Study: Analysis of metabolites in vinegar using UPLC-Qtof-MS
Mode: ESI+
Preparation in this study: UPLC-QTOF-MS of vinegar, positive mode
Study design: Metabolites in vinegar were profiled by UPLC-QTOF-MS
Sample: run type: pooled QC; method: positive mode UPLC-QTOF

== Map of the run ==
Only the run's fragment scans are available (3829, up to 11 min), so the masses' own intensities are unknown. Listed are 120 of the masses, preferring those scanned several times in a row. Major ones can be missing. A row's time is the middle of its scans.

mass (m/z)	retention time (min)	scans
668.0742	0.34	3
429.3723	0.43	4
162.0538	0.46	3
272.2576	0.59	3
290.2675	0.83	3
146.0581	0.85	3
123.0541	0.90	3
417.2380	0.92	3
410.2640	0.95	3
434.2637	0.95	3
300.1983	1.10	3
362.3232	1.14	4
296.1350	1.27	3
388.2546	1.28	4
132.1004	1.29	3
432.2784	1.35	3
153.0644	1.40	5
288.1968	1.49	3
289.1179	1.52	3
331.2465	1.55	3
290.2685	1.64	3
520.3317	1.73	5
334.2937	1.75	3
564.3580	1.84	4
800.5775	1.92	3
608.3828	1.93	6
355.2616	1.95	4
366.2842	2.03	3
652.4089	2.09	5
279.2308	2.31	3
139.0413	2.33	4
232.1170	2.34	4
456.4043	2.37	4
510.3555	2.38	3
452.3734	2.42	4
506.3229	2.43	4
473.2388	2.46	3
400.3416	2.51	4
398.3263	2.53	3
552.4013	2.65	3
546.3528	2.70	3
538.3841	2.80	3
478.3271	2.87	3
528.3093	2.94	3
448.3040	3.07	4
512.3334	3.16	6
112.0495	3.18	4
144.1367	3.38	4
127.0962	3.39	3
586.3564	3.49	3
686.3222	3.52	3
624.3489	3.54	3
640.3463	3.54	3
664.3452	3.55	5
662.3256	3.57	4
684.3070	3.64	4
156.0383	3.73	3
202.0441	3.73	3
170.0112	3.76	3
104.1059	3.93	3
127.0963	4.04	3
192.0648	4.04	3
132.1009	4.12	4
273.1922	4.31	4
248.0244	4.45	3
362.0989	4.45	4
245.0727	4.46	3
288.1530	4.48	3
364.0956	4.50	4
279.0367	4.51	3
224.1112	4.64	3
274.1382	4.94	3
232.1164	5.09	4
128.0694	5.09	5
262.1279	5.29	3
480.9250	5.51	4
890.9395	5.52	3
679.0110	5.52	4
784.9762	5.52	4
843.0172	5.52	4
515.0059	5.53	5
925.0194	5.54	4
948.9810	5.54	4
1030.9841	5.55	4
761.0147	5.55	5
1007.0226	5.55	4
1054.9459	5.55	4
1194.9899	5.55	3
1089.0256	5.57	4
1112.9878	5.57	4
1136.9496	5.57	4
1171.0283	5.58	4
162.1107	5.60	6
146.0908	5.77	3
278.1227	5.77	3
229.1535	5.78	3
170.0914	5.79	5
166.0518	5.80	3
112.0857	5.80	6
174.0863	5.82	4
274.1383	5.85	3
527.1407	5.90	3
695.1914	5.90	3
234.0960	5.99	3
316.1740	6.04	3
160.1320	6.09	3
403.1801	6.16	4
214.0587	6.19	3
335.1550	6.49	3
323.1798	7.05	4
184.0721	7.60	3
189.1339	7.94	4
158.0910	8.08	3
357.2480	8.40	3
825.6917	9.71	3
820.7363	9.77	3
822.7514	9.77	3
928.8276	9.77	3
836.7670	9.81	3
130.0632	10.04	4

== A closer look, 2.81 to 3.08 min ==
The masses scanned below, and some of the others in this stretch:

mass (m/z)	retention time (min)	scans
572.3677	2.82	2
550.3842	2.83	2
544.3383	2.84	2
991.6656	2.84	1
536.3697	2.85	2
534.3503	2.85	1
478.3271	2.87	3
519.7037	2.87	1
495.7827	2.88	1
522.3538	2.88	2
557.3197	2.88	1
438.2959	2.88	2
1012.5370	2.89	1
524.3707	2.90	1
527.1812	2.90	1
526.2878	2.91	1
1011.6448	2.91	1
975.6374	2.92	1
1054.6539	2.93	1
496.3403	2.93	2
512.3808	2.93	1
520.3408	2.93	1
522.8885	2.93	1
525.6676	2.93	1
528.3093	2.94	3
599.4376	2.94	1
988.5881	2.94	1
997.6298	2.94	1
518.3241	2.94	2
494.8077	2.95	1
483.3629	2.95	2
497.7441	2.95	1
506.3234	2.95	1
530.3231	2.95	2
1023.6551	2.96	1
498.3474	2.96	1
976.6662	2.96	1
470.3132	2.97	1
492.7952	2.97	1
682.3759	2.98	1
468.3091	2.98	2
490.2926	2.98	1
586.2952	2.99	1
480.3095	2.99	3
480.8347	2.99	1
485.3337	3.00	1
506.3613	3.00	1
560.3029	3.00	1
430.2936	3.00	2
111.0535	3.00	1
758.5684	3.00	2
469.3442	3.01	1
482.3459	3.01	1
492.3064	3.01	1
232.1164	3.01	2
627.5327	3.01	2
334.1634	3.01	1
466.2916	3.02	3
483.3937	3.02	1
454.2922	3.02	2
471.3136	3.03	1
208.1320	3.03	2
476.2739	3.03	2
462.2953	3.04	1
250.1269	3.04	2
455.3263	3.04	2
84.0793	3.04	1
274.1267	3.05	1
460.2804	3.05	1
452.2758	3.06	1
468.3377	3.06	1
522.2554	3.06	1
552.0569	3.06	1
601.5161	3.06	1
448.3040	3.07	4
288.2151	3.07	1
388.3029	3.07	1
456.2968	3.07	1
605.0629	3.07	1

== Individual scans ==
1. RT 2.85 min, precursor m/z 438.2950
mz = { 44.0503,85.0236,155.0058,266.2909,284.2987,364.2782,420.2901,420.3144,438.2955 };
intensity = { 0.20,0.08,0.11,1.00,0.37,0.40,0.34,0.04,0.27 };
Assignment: Probably LPE O-16:1, C21H44NO6P, as [M+H]+.

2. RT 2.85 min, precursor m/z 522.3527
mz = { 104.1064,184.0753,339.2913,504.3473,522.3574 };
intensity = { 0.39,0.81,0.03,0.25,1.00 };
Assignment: Lipid: LPC 18:1 (C26H52NO7P, [M+H]+).
Peaks: 522.3574 precursor; 504.3473 C26H51NO6P+; 184.0753 C12H10NO+; 104.1064 C5H14NO+

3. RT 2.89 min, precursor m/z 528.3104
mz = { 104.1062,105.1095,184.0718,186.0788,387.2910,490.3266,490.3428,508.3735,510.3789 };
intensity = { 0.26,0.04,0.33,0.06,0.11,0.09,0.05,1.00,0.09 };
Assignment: Best ion formula, uncertain: C27H47NO7P+. A better scan would help confirm this.

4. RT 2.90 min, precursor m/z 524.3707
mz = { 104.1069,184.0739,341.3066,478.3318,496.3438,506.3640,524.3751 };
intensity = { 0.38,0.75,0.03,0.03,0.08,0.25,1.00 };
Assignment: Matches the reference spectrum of LPC 18:0: C26H54NO7P, ion [M+H]+. The spectrum gives chain length, not branching or attachment site.
Peaks: 104.1069 C5H14NO+

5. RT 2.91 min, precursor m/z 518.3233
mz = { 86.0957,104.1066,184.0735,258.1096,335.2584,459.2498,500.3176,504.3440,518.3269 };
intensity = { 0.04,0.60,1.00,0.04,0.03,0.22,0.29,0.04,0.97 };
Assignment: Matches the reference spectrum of LPC 18:3: C26H48NO7P, ion [M+H]+.
Peaks: 518.3269 precursor; 335.2584 C21H35O3+; 104.1066 C5H14NO+

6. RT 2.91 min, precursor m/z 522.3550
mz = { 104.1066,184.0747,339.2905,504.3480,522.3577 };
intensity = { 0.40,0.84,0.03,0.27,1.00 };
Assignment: Level 3: LPC 18:1 | C26H52NO7P | [M+H]+.
Peaks: 522.3577 precursor; 504.3480 C26H51NO6P+; 104.1066 C5H14NO+

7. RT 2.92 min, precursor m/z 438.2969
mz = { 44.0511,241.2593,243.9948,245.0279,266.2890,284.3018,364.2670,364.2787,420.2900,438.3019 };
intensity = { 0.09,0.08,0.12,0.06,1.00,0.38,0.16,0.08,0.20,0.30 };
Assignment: Composition C21H45NO6P+; not identified further.

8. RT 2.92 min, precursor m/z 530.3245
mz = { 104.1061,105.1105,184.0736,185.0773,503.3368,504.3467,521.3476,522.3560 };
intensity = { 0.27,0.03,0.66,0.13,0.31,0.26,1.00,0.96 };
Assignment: [M+H]+ of LPC 19:4, C27H48NO7P (rule-based lipid annotation).
Peaks: 104.1061 C5H14NO+

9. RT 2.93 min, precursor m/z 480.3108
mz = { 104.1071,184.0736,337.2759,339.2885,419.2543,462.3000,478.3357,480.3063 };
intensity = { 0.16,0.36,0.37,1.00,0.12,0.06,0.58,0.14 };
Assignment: Best ion formula, uncertain: C23H47NO7P+. Class: Glycerophospholipids. A better scan would help confirm this.
Peaks: 480.3063 precursor; 462.3000 C23H45NO6P+; 419.2543 C21H40O6P+; 339.2885 C21H39O3+; 337.2759 C21H37O3+; 104.1071 C5H14NO+

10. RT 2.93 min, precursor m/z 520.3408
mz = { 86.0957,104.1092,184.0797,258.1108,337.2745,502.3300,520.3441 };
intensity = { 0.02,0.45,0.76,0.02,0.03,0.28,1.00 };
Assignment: Best ion formula, uncertain: C26H51NO7P+. This ion alone may not settle the call.

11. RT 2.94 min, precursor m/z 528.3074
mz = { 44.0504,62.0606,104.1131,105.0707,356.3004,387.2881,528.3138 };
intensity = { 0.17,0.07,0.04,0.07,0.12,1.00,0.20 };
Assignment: Best ion formula, uncertain: C25H48NNaO7P+. This ion alone may not settle the call.
Peaks: 105.0707 C8H9+; 62.0606 C2H8NO+; 44.0504 C2H6N+

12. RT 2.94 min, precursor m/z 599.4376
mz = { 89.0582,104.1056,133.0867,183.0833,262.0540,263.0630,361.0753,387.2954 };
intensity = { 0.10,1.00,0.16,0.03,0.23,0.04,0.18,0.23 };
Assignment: Fragments with one fitting formula: 104.1056 C5H14NO+, 89.0582 C4H9O2+.

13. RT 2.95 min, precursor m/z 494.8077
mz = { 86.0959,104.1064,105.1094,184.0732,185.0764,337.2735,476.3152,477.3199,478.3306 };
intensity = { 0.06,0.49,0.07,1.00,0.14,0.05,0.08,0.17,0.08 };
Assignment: Fragments with one fitting formula: 104.1064 C5H14NO+, 86.0959 C5H12N+.

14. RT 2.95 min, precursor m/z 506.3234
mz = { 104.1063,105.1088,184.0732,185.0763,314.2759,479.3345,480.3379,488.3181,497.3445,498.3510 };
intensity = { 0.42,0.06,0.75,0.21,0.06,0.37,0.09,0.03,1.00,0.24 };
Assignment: Lipid: LPC 17:2 (C25H48NO7P, [M+H]+).
Peaks: 104.1063 C5H14NO+

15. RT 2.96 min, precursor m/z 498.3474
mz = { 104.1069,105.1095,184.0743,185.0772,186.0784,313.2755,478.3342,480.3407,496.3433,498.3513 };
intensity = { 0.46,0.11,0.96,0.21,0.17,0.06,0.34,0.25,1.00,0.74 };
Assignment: Best ion formula, uncertain: C24H51NO7P+. The selected precursor is its M+2 isotope peak.

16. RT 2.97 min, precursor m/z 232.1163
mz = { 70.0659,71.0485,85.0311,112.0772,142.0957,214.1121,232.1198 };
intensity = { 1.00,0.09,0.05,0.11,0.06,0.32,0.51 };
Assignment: Composition C10H18NO5+; not identified further.
Peaks: 71.0485 C4H7O+; 70.0659 C4H8N+

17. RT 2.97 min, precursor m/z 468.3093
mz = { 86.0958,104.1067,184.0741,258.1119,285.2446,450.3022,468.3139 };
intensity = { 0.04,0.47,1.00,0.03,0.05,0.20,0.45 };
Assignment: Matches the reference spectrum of LPC 14:0: C22H46NO7P, ion [M+H]+. Branching and the place of the chain on the backbone are not determined.
Peaks: 258.1119 C8H21NO6P+; 104.1067 C5H14NO+; 86.0958 C5H12N+

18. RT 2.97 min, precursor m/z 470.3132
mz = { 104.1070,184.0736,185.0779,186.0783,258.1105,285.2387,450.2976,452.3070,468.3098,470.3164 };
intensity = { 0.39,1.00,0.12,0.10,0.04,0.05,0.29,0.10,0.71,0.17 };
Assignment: Composition C22H47NO7P+; not identified further. The selected precursor is its M+2 isotope peak.

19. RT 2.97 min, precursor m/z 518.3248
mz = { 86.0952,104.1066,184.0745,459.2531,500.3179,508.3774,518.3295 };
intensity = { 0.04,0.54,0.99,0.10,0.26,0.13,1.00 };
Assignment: LPC 18:3, C26H48NO7P, [M+H]+ (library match).
Peaks: 104.1066 C5H14NO+

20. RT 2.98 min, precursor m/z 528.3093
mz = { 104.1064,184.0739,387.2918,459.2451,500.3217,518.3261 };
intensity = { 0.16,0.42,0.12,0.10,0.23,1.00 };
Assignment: Appears at about the same time as scan 14, and together they fit one molecule, C25H48NO7P, as [M+H]+ there and [M+Na]+ here. Going by this scan only: Best ion formula, uncertain: C27H47NO7P+. A better scan would help confirm this. Some main peaks are unassigned, so the spectrum may be mixed.

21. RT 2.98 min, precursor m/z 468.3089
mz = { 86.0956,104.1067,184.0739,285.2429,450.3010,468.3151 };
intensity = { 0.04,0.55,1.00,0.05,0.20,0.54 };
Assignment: [M+H]+ of LPC 14:0, C22H46NO7P; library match, given at the level the spectrum supports.
Peaks: 450.3010 C22H45NO6P+; 285.2429 C17H33O3+; 104.1067 C5H14NO+; 86.0956 C5H12N+

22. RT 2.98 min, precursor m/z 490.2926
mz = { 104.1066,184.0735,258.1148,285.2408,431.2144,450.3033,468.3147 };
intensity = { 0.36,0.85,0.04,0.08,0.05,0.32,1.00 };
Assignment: Elutes with scan 17, and together they fit one molecule, C22H46NO7P, as [M+H]+ there and [M+Na]+ here. So this ion is probably C22H46NNaO7P+.

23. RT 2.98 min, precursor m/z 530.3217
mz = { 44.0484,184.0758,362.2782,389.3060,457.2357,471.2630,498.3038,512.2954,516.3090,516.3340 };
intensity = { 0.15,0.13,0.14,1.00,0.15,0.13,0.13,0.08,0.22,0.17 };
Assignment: Best ion formula, uncertain: C27H49NO7P+. Class: Glycerophospholipids.
Peaks: 516.3090 C26H47NO7P+; 457.2357 C23H38O7P+; 389.3060 C25H41O3+; 362.2782 C19H41NO3P+; 184.0758 C12H10NO+; 44.0484 C2H6N+

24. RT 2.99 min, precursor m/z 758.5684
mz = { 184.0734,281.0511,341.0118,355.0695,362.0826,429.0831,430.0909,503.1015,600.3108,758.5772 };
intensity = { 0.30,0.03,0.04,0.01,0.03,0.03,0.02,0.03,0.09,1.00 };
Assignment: PC 34:2, C42H80NO8P, [M+H]+; phosphatidylcholine by its class-specific fragments. Only the total of carbons and double bonds is known.

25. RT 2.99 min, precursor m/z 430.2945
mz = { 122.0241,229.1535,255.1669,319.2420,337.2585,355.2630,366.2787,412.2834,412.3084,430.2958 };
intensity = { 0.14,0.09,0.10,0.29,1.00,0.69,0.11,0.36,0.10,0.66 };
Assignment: Composition C26H40NO4+; not identified further. Class: Steroids and steroid derivatives.
Peaks: 430.2958 precursor; 412.2834 C26H38NO3+; 366.2787 C25H36NO+; 355.2630 C24H35O2+; 319.2420 C24H31+; 122.0241 C6H4NO2+

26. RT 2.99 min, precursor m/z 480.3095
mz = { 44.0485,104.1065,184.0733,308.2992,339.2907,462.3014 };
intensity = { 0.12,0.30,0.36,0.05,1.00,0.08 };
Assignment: Composition C23H47NO7P+; not identified further. May be an in-source fragment.
Peaks: 462.3014 C23H45NO6P+; 339.2907 C21H39O3+; 104.1065 C5H14NO+; 44.0485 C2H6N+

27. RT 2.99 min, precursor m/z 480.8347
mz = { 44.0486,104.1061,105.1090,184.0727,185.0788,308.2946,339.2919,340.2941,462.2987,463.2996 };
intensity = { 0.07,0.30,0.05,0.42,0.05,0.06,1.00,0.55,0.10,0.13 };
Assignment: Fragments with one fitting formula: 104.1061 C5H14NO+, 44.0486 C2H6N+.

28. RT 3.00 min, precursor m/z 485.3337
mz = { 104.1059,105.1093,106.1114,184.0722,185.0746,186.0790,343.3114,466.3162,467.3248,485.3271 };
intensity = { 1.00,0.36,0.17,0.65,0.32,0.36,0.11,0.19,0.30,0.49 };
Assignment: Comes out with scan 17, and together they fit one molecule, C22H46NO7P, as [M+H]+ there and [M+NH4]+ here. A weak lead: LPC 14:0, C22H46NO7P, [M+NH4]+.
Peaks: 467.3248 C22H48N2O6P+; 184.0722 C5H15NO4P+; 104.1059 C5H14NO+

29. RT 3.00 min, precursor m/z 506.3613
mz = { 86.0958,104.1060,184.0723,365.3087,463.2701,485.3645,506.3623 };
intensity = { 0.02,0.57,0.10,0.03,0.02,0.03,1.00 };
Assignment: Probably LPC O-18:2, C26H52NO6P, as [M+H]+.
Peaks: 506.3623 precursor; 184.0723 C5H15NO4P+; 104.1060 C5H14NO+; 86.0958 C5H12N+

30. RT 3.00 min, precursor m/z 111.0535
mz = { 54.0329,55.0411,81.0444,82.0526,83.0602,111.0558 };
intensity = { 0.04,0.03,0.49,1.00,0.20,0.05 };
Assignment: Likely formula C5H6N2O ([M+H]+, ion C5H7N2O+). Class: Azoles.
Peaks: 111.0558 precursor; 83.0602 C4H7N2+; 81.0444 C4H5N2+; 54.0329 C3H4N+
Candidates for C5H6N2O [M+H]+, with the chance of each: 0.49 Imidazole-4-acetaldehyde, O=CCc1c[nH]cn1; 0.51 none of these

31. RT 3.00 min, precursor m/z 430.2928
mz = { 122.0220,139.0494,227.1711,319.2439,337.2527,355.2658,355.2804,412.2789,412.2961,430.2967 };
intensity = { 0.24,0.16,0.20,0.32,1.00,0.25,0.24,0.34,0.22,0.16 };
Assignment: Composition C26H40NO4+; not identified further.
Peaks: 430.2967 precursor; 412.2789 C26H38NO3+; 355.2658 C24H35O2+; 337.2527 C24H33O+; 319.2439 C24H31+; 122.0220 C6H4NO2+

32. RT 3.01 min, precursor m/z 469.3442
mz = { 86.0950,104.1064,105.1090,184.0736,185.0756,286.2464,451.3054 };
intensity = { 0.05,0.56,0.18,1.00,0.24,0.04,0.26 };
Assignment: A weak lead: LPC O-15:0, C23H50NO6P, [M+H]+. The selected precursor is its M+1 isotope peak.

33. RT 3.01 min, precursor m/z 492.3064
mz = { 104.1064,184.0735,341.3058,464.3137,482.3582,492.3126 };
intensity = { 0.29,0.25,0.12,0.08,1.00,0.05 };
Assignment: Best ion formula, uncertain: C24H47NO7P+. Some main peaks are unassigned, so the spectrum may be mixed.

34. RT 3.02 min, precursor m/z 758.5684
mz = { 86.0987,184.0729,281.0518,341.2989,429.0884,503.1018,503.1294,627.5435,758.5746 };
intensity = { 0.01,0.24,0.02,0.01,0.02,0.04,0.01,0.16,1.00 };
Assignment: phosphatidylcholine; PC 34:2; C42H80NO8P; [M+H]+. Sum composition; the individual chains are not resolved.
Peaks: 758.5746 precursor; 627.5435 C38H76O4P+

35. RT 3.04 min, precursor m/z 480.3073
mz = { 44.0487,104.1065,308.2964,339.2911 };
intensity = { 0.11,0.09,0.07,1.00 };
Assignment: LPE 18:1, C23H46NO7P, [M+H]+; lysophosphatidylethanolamine by its class-specific fragments. The chain is known only by its carbons and double bonds.
Peaks: 339.2911 C21H39O3+; 308.2964 C20H38NO+; 44.0487 C2H6N+

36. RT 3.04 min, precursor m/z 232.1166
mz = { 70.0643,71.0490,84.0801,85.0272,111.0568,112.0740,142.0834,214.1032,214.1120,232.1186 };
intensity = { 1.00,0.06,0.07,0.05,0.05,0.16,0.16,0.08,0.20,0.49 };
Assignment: Composition C10H18NO5+; not identified further.
Peaks: 232.1186 precursor; 112.0740 C6H10NO+; 85.0272 C4H5O2+; 84.0801 C5H10N+; 71.0490 C4H7O+; 70.0643 C4H8N+

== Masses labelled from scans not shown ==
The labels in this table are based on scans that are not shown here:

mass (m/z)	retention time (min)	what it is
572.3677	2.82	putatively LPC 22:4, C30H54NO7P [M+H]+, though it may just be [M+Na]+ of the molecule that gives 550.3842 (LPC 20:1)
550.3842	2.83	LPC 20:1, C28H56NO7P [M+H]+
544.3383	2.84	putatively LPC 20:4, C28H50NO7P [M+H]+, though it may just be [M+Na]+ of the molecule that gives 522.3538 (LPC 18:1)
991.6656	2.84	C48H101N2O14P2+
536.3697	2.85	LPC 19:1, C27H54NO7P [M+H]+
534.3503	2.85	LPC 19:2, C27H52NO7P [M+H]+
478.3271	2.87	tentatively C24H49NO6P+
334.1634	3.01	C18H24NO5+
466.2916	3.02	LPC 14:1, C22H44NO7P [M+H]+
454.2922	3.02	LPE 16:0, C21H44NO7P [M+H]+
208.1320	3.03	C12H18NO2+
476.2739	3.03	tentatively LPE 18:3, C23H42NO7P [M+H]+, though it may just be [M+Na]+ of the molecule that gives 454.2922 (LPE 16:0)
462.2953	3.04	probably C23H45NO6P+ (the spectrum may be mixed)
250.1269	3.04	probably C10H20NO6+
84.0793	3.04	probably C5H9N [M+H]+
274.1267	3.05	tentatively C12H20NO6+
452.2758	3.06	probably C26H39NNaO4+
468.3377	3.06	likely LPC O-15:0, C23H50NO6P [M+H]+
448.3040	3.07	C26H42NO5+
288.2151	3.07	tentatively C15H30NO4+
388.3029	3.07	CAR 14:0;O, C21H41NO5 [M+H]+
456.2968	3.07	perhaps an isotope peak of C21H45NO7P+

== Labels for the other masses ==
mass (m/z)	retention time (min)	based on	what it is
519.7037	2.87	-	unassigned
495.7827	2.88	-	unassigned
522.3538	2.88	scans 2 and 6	LPC 18:1, C26H52NO7P [M+H]+
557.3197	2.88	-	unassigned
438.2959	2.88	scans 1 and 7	likely LPE O-16:1, C21H44NO6P [M+H]+
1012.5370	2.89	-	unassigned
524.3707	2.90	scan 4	putatively LPC 18:0, C26H54NO7P [M+H]+
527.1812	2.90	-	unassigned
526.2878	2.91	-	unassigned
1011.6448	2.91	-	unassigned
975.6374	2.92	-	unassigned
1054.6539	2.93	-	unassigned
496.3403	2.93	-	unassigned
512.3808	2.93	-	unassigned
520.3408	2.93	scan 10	tentatively C26H51NO7P+
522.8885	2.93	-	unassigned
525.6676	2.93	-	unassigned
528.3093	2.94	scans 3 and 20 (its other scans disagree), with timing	tentatively C27H47NO7P+, though it may just be [M+Na]+ of the molecule that gives 506.3234 (LPC 17:2)
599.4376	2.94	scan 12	unassigned
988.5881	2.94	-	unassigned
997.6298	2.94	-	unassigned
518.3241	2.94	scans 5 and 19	putatively LPC 18:3, C26H48NO7P [M+H]+
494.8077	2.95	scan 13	unassigned
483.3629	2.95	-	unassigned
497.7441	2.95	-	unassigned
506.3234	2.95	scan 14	LPC 17:2, C25H48NO7P [M+H]+
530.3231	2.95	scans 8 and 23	LPC 19:4, C27H48NO7P [M+H]+
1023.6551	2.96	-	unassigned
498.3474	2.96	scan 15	perhaps an isotope peak of C24H51NO7P+
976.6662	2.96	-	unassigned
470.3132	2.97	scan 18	perhaps an isotope peak of C22H47NO7P+
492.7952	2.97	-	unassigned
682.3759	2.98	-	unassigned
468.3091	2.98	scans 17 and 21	putatively LPC 14:0, C22H46NO7P [M+H]+
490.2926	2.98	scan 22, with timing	probably [M+Na]+ of the molecule that gives 468.3091 (putatively LPC 14:0)
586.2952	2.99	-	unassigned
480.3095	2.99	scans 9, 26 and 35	LPE 18:1, C23H46NO7P [M+H]+
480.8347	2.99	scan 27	unassigned
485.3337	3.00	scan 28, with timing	probably [M+NH4]+ of the molecule that gives 468.3091 (putatively LPC 14:0)
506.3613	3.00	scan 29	likely LPC O-18:2, C26H52NO6P [M+H]+
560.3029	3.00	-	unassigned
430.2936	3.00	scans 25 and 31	C26H40NO4+
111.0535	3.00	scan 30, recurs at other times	probably C5H6N2O [M+H]+ (perhaps background, or a peak's tail)
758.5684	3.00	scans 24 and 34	PC 34:2, C42H80NO8P [M+H]+
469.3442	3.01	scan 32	perhaps an isotope peak of C23H51NO6P+
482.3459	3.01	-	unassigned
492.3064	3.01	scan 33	tentatively C24H47NO7P+ (the spectrum may be mixed)
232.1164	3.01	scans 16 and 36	C10H18NO5+
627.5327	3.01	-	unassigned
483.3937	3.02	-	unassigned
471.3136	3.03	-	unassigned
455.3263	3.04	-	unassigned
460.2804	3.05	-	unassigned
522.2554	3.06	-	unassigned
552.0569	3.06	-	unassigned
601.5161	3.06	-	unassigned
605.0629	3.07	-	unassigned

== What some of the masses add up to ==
- At 2.98 min, 3 masses probably come from one molecule, putatively LPC 14:0 (C22H46NO7P): 468.3091 [M+H]+, 490.2926 [M+Na]+ and 485.3337 [M+NH4]+.